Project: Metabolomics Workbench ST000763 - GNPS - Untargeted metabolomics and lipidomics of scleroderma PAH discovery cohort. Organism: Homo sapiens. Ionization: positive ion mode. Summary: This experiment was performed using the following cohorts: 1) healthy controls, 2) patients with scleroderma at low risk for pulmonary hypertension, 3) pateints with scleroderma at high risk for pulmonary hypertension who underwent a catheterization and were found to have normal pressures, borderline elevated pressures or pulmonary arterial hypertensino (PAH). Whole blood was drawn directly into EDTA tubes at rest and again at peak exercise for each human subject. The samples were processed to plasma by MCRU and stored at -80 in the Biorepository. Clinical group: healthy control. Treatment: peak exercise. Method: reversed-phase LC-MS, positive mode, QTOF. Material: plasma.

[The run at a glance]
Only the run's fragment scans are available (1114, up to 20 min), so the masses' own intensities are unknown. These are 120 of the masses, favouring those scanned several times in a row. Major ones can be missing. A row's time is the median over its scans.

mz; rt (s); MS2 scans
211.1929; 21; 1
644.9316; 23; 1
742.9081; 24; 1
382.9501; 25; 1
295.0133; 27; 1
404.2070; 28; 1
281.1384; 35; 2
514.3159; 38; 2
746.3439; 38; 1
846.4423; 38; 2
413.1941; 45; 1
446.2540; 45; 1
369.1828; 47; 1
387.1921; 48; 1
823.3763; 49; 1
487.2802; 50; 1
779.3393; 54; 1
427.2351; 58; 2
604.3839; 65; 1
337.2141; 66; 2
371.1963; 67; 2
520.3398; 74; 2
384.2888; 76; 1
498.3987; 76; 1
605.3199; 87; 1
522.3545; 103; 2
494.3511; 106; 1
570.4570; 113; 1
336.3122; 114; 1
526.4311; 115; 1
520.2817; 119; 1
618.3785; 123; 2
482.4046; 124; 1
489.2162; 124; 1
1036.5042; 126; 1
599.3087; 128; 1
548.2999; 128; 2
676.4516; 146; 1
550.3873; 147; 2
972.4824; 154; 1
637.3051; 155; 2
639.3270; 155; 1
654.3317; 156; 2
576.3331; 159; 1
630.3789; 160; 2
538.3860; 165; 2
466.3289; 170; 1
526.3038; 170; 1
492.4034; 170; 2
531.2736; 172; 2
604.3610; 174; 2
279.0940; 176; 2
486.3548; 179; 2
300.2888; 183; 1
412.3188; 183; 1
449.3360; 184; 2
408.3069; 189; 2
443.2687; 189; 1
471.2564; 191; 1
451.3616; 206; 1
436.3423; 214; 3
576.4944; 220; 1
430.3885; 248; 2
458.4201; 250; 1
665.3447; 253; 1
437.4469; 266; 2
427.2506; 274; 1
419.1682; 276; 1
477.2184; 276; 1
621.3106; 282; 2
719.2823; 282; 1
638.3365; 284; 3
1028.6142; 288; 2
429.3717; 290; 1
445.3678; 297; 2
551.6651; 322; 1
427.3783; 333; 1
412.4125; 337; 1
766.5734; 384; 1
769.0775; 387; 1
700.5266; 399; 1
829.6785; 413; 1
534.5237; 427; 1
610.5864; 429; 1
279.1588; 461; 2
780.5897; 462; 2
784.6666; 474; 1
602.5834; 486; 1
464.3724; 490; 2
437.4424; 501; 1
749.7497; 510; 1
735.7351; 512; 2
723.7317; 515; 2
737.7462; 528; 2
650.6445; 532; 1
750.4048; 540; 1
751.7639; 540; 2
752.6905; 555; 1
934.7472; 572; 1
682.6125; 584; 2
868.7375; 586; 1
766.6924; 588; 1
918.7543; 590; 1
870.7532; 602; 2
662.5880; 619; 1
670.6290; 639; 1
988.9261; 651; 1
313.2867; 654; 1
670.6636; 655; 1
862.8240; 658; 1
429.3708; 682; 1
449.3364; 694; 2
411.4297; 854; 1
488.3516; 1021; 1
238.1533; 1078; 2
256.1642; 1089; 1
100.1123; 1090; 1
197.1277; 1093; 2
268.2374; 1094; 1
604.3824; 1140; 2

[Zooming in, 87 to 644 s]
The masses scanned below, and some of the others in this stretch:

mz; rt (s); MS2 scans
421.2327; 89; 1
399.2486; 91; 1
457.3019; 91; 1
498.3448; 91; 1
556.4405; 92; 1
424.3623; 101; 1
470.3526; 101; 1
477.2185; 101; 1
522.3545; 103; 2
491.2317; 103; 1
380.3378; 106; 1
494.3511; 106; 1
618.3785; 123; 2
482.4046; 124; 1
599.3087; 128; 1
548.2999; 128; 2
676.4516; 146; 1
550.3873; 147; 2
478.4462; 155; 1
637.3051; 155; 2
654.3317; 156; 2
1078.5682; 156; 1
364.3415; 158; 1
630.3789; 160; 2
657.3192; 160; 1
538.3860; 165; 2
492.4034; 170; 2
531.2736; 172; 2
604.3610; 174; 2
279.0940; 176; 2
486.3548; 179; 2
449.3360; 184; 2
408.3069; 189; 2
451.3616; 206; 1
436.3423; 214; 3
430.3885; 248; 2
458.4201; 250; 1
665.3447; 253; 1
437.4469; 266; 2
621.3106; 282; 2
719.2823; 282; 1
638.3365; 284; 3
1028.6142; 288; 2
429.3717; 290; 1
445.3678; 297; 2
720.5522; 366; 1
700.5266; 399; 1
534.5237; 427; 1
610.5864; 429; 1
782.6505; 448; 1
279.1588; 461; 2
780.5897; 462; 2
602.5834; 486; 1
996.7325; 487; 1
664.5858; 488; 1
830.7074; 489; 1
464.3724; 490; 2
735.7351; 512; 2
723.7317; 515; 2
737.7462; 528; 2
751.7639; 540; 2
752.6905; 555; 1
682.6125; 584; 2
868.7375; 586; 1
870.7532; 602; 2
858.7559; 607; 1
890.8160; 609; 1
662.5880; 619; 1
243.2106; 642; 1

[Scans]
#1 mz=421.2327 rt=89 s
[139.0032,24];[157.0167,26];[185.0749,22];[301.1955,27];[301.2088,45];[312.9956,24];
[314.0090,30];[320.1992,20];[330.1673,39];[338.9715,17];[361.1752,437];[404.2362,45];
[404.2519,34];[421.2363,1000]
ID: [M+Na]+ of C18H39O7P; a weak lead is Tri(butoxyethyl)phosphate, CCCCOCCOP(=O)(OCCOCCCC)OCCOCCCC or something close to it. Another ion of the same compound would help confirm this. Confidence 0.56.
Annotated peaks:
- 421.2363: C18H39NaO7P+ precursor
- 361.1752: C15H31NaO6P+

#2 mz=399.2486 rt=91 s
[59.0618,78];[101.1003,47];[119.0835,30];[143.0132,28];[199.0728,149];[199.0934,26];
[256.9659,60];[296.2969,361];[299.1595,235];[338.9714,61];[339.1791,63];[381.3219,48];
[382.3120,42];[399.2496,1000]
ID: Elutes with scan 1, and together they fit one molecule, C18H39O7P, as [M+Na]+ there and [M+H]+ here. So this ion is probably C18H40O7P+.

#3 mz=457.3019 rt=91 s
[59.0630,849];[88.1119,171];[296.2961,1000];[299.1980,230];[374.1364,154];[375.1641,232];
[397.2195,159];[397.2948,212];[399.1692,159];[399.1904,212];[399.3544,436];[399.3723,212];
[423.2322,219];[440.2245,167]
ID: Small ions: 88.1119 C5H14N+. No confident formula. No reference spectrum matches.

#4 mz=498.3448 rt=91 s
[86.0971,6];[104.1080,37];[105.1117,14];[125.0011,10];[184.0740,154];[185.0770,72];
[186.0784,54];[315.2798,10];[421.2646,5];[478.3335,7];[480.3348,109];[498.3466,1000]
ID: Ion formula probably C24H51NO7P+. The selected precursor is its M+2 isotope peak.

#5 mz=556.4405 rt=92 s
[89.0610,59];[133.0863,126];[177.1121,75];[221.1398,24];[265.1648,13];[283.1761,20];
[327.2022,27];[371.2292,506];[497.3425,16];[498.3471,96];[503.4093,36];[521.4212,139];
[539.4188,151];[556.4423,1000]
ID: [M+NH4]+ of C28H58O9; a weak lead is Octaethylene glycol monododecyl ether, CCCCCCCCCCCCOCCOCCOCCOCCOCCOCCOCCOCCO or something close to it. Confidence 0.60.
Annotated peaks:
- 556.4423: C28H62NO9+ precursor
- 539.4188: C28H59O9+
- 371.2292: C16H35O9+
- 327.2022: C14H31O8+
- 221.1398: C10H21O5+
- 177.1121: C8H17O4+
- 133.0863: C6H13O3+
- 89.0610: C4H9O2+

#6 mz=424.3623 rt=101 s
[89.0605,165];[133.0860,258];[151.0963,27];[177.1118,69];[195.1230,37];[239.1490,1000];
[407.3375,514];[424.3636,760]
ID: [M+NH4]+ of C22H46O6; probably Laureth-5, CCCCCCCCCCCCOCCOCCOCCOCCOCCO or a near isomer. Confidence 0.78. Likely class: Organooxygen compounds.
Annotated peaks:
- 424.3636: C22H50NO6+ precursor
- 407.3375: C22H47O6+
- 239.1490: C10H23O6+

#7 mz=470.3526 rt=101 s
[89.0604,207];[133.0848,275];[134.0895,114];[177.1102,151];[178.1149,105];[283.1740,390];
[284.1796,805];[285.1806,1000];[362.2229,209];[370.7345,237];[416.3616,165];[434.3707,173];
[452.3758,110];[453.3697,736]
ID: Small ions: 89.0604 C4H9O2+. Commonly read as 89.0604 (polyethylene glycol unit), though other structures fit. No confident formula. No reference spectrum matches.

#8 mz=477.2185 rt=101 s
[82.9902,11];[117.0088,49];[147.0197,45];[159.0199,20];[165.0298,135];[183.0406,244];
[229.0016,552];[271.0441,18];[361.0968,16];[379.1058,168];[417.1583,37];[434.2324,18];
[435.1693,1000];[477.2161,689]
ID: Ion formula probably C22H39O7P2+. Confidence 0.74.
Annotated peaks:
- 477.2161: C22H39O7P2+ precursor
- 435.1693: C19H33O7P2+
- 379.1058: C15H25O7P2+
- 229.0016: C5H11O6P2+

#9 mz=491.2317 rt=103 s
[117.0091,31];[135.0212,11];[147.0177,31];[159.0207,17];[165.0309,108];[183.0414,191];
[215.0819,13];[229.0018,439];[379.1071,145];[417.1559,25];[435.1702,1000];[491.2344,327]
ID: Ion formula probably C23H41O7P2+. Confidence 0.59.
Annotated peaks:
- 491.2344: C23H41O7P2+ precursor
- 435.1702: C19H33O7P2+
- 379.1071: C15H25O7P2+
- 229.0018: C5H11O6P2+
- 165.0309: C5H10O4P+

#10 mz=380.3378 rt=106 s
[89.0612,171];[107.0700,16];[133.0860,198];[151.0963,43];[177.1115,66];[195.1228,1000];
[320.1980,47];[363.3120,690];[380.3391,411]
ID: [M+NH4]+ of C20H42O5; probably 3,6,9,12-Tetraoxatetracosan-1-ol, CCCCCCCCCCCCOCCOCCOCCOCCO or a near isomer. Confidence 0.79. Likely class: Organooxygen compounds.
Annotated peaks:
- 380.3391: C20H46NO5+ precursor
- 363.3120: C20H43O5+
- 195.1228: C8H19O5+
- 151.0963: C6H15O4+

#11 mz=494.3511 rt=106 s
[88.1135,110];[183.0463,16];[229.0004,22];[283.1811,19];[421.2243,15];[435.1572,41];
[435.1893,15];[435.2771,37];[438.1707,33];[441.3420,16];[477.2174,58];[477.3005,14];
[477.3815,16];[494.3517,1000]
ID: Losses from the precursor: C3H9N to 435.2771. No confident formula. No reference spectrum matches.

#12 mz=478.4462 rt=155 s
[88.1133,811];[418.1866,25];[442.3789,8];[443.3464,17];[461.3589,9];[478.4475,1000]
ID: Small ions: 88.1133 C5H14N+. No confident formula. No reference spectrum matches.

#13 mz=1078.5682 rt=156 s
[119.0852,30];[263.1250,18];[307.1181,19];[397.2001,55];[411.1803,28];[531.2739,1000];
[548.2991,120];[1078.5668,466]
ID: Ion formula probably C66H80NO12+. Another ion of the same compound would help confirm this. Some main peaks are unassigned, so the spectrum may be mixed.

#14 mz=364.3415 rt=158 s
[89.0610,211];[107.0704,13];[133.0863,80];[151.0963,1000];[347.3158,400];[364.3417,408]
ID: [M+NH4]+ of C20H42O4; probably 2-[2-(2-tetradecoxyethoxy)ethoxy]ethanol, CCCCCCCCCCCCCCOCCOCCOCCO or a near isomer. Confidence 0.72. Likely class: Organooxygen compounds.
Annotated peaks:
- 364.3417: C20H46NO4+ precursor
- 347.3158: C20H43O4+
- 151.0963: C6H15O4+

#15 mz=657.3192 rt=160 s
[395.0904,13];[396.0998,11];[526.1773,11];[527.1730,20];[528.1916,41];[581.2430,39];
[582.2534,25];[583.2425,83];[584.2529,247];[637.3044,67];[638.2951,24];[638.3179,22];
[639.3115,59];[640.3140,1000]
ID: Formula C36H44ClF3N4O2 ([M+H]+), rings plus double bonds: 15. No structure assigned.
Annotated peaks:
- 640.3140: C36H44ClF3N4O+•
- 639.3115: C36H43ClF3N4O+
- 584.2529: C34H38ClF3NO2+
- 583.2425: C32H35ClF3N4O+
- 528.1916: C30H30ClF3NO2+

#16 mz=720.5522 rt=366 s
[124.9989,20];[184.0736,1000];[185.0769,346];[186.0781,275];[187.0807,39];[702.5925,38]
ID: Fragments are those of a phosphatidylcholine. Mass fits PC 31:0, C39H78NO8P, as [M+H]+.
Annotated peaks:
- 184.0736: C5H15NO4P+

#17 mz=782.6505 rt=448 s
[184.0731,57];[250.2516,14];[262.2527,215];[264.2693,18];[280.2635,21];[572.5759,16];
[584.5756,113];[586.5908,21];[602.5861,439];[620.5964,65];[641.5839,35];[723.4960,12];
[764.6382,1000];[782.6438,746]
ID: Level 3: C46H87NO8 | [M+H]+ | HexCer 18:2;O2/22:0 or isomer. Double-bond positions are not determined.
Annotated peaks:
- 782.6438: C46H88NO8+ precursor
- 764.6382: C46H86NO7+
- 602.5861: C40H76NO2+
- 262.2527: C18H32N+

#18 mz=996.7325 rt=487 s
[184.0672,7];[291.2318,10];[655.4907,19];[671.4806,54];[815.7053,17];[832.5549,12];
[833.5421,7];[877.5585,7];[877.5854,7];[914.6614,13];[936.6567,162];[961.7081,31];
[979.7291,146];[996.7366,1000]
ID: Lipid Hex2Cer 42:1;O2 (C54H103NO13, [M+Na]+); chains and positions are not fixed. Another ion of the same compound would help confirm this. Confidence 0.93.
Annotated peaks:
- 996.7366: C54H103NNaO13+ precursor
- 979.7291: C54H102NNaO12+•
- 815.7053: C51H93NO6+•

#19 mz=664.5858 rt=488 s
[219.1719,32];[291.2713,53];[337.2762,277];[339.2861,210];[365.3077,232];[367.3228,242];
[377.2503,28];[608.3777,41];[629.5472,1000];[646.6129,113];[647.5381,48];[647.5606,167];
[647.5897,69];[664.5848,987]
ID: Level 3: DG 38:3 | C41H74O5 | [M+NH4]+.
Annotated peaks:
- 664.5848: C41H78NO5+ precursor
- 647.5606: C41H75O5+
- 367.3228: C23H43O3+
- 365.3077: C23H41O3+
- 337.2762: C21H37O3+

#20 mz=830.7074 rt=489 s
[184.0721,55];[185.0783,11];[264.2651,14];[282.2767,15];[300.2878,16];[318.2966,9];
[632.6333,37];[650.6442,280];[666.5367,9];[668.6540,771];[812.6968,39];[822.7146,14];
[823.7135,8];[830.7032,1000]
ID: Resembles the [M+H]+ spectrum of HexCer 42:1;O4 (m/z 844.6872); the precursor differs by +H2 -O. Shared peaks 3, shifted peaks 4. Likely C48H95NO9, observed as [M+H]+. Most simply a carbonyl reduced to CH2, position undetermined. The link is tentative.
Annotated peaks:
- 830.7032: C48H96NO9+ precursor
- 812.6968: C48H94NO8+
- 668.6540: C42H86NO4+
- 650.6442: C42H84NO3+
- 632.6333: C42H82NO2+

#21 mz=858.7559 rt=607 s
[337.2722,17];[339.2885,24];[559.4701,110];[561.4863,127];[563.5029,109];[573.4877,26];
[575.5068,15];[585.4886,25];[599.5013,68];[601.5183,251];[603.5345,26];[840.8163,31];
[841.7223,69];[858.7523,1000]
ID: The ion is C54H100NO6+. Confidence 1.00.
Annotated peaks:
- 858.7523: C54H100NO6+ precursor
- 603.5345: C39H71O4+
- 601.5183: C39H69O4+
- 599.5013: C39H67O4+
- 585.4886: C38H65O4+
- 575.5068: C37H67O4+
- 573.4877: C37H65O4+
- 563.5029: C36H67O4+
- 561.4863: C36H65O4+
- 559.4701: C36H63O4+
- 339.2885: C21H39O3+

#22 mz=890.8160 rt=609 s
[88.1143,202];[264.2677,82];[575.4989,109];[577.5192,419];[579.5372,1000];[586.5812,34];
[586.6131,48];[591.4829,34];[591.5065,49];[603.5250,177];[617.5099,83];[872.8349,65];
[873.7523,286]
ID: C56H108NO6+; most likely C56H104O6 as [M+NH4]+. No structure assigned. Confidence 0.95. Likely class: Glycerolipids.
Annotated peaks:
- 603.5250: C38H69NO4+•
- 579.5372: C37H71O4+
- 577.5192: C37H69O4+
- 264.2677: C18H34N+

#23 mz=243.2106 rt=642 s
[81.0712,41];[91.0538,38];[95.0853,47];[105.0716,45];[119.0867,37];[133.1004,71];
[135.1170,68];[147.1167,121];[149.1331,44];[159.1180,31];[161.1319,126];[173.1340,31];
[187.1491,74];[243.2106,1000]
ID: The ion is C18H27+. Confidence 1.00.
Annotated peaks:
- 243.2106: C18H27+ precursor
- 187.1491: C14H19+
- 173.1340: C13H17+
- 161.1319: C12H17+
- 159.1180: C12H15+
- 149.1331: C11H17+
- 147.1167: C11H15+
- 135.1170: C10H15+
- 119.0867: C9H11+
- 95.0853: C7H11+
- 91.0538: C7H7+

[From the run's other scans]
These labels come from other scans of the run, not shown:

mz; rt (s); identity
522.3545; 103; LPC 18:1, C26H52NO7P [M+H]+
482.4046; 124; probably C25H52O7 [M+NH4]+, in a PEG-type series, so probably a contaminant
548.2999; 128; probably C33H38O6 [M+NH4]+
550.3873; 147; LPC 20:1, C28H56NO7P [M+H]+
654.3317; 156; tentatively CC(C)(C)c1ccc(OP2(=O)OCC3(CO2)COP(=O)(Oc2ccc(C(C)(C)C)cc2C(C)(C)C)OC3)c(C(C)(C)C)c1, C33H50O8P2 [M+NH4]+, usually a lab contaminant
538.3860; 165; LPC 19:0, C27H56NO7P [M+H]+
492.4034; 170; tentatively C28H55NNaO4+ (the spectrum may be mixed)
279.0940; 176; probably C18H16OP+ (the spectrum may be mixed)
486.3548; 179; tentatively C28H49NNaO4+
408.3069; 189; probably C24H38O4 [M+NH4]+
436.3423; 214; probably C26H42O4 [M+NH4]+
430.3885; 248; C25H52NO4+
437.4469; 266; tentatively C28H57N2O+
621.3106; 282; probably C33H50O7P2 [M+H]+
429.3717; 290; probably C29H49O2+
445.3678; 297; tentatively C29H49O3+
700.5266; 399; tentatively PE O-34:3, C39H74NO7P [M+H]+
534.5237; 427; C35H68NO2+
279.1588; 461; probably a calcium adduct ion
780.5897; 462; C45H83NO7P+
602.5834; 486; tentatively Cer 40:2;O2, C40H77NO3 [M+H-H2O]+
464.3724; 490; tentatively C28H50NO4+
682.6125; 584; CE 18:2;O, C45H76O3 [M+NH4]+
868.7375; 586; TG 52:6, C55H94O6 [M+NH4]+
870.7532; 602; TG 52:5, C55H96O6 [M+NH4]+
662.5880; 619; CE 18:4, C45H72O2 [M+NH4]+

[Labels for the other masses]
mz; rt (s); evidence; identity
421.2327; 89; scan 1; tentatively Tri(butoxyethyl)phosphate or an isomer, C18H39O7P [M+Na]+, usually a lab contaminant
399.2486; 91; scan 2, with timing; probably [M+H]+ of the molecule that gives 421.2327 (tentatively Tri(butoxyethyl)phosphate or an isomer), usually a lab contaminant
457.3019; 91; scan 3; no label
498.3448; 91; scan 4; perhaps an isotope peak of C24H51NO7P+
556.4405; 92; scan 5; tentatively Octaethylene glycol monododecyl ether or an isomer, C28H58O9 [M+NH4]+, usually a lab contaminant
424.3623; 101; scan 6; likely Laureth-5 or an isomer, C22H46O6 [M+NH4]+, usually a lab contaminant
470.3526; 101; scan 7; no label
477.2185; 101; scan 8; tentatively C22H39O7P2+
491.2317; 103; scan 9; tentatively C23H41O7P2+
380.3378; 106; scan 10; likely 3,6,9,12-Tetraoxatetracosan-1-ol or an isomer, C20H42O5 [M+NH4]+, usually a lab contaminant
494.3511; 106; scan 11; no label
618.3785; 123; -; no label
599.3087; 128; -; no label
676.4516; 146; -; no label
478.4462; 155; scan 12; no label
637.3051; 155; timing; probably [M+H]+ of the molecule that gives 654.3317 (C33H50O8P2), usually a lab contaminant
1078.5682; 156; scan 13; tentatively C66H80NO12+ (the spectrum may be mixed)
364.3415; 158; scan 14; likely 2-[2-(2-tetradecoxyethoxy)ethoxy]ethanol or an isomer, C20H42O4 [M+NH4]+, usually a lab contaminant
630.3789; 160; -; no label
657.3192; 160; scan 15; probably C36H44ClF3N4O2 [M+H]+
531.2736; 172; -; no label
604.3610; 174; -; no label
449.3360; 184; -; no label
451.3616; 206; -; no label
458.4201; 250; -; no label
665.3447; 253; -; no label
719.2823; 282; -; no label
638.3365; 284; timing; probably [M+NH4]+ of the molecule that gives 621.3106 (C33H50O7P2)
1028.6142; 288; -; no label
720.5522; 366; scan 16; PC 31:0, C39H78NO8P [M+H]+
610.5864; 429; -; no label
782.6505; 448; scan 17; tentatively HexCer 18:2;O2/22:0 or an isomer, C46H87NO8 [M+H]+
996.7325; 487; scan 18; likely Hex2Cer 42:1;O2, C54H103NO13 [M+Na]+
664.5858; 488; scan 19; DG 38:3, C41H74O5 [M+NH4]+
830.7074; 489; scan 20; probably C48H95NO9 [M+H]+
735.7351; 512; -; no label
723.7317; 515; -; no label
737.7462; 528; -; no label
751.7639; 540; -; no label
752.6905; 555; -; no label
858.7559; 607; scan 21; C54H100NO6+
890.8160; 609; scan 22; probably C56H104O6 [M+NH4]+
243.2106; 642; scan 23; C18H27+

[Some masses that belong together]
- At 89 s, 2 masses probably come from one molecule, tentatively Tri(butoxyethyl)phosphate or an isomer (C18H39O7P), usually a lab contaminant: 421.2327 [M+Na]+ and 399.2486 [M+H]+.
- At 156 s, 2 masses probably come from one molecule, tentatively CC(C)(C)c1ccc(OP2(=O)OCC3(CO2)COP(=O)(Oc2ccc(C(C)(C)C)cc2C(C)(C)C)OC3)c(C(C)(C)C)c1 (C33H50O8P2), usually a lab contaminant: 654.3317 [M+NH4]+ and 637.3051 [M+H]+.
- At 282 s, 2 masses probably come from one molecule, C33H50O7P2: 621.3106 [M+H]+ and 638.3365 [M+NH4]+.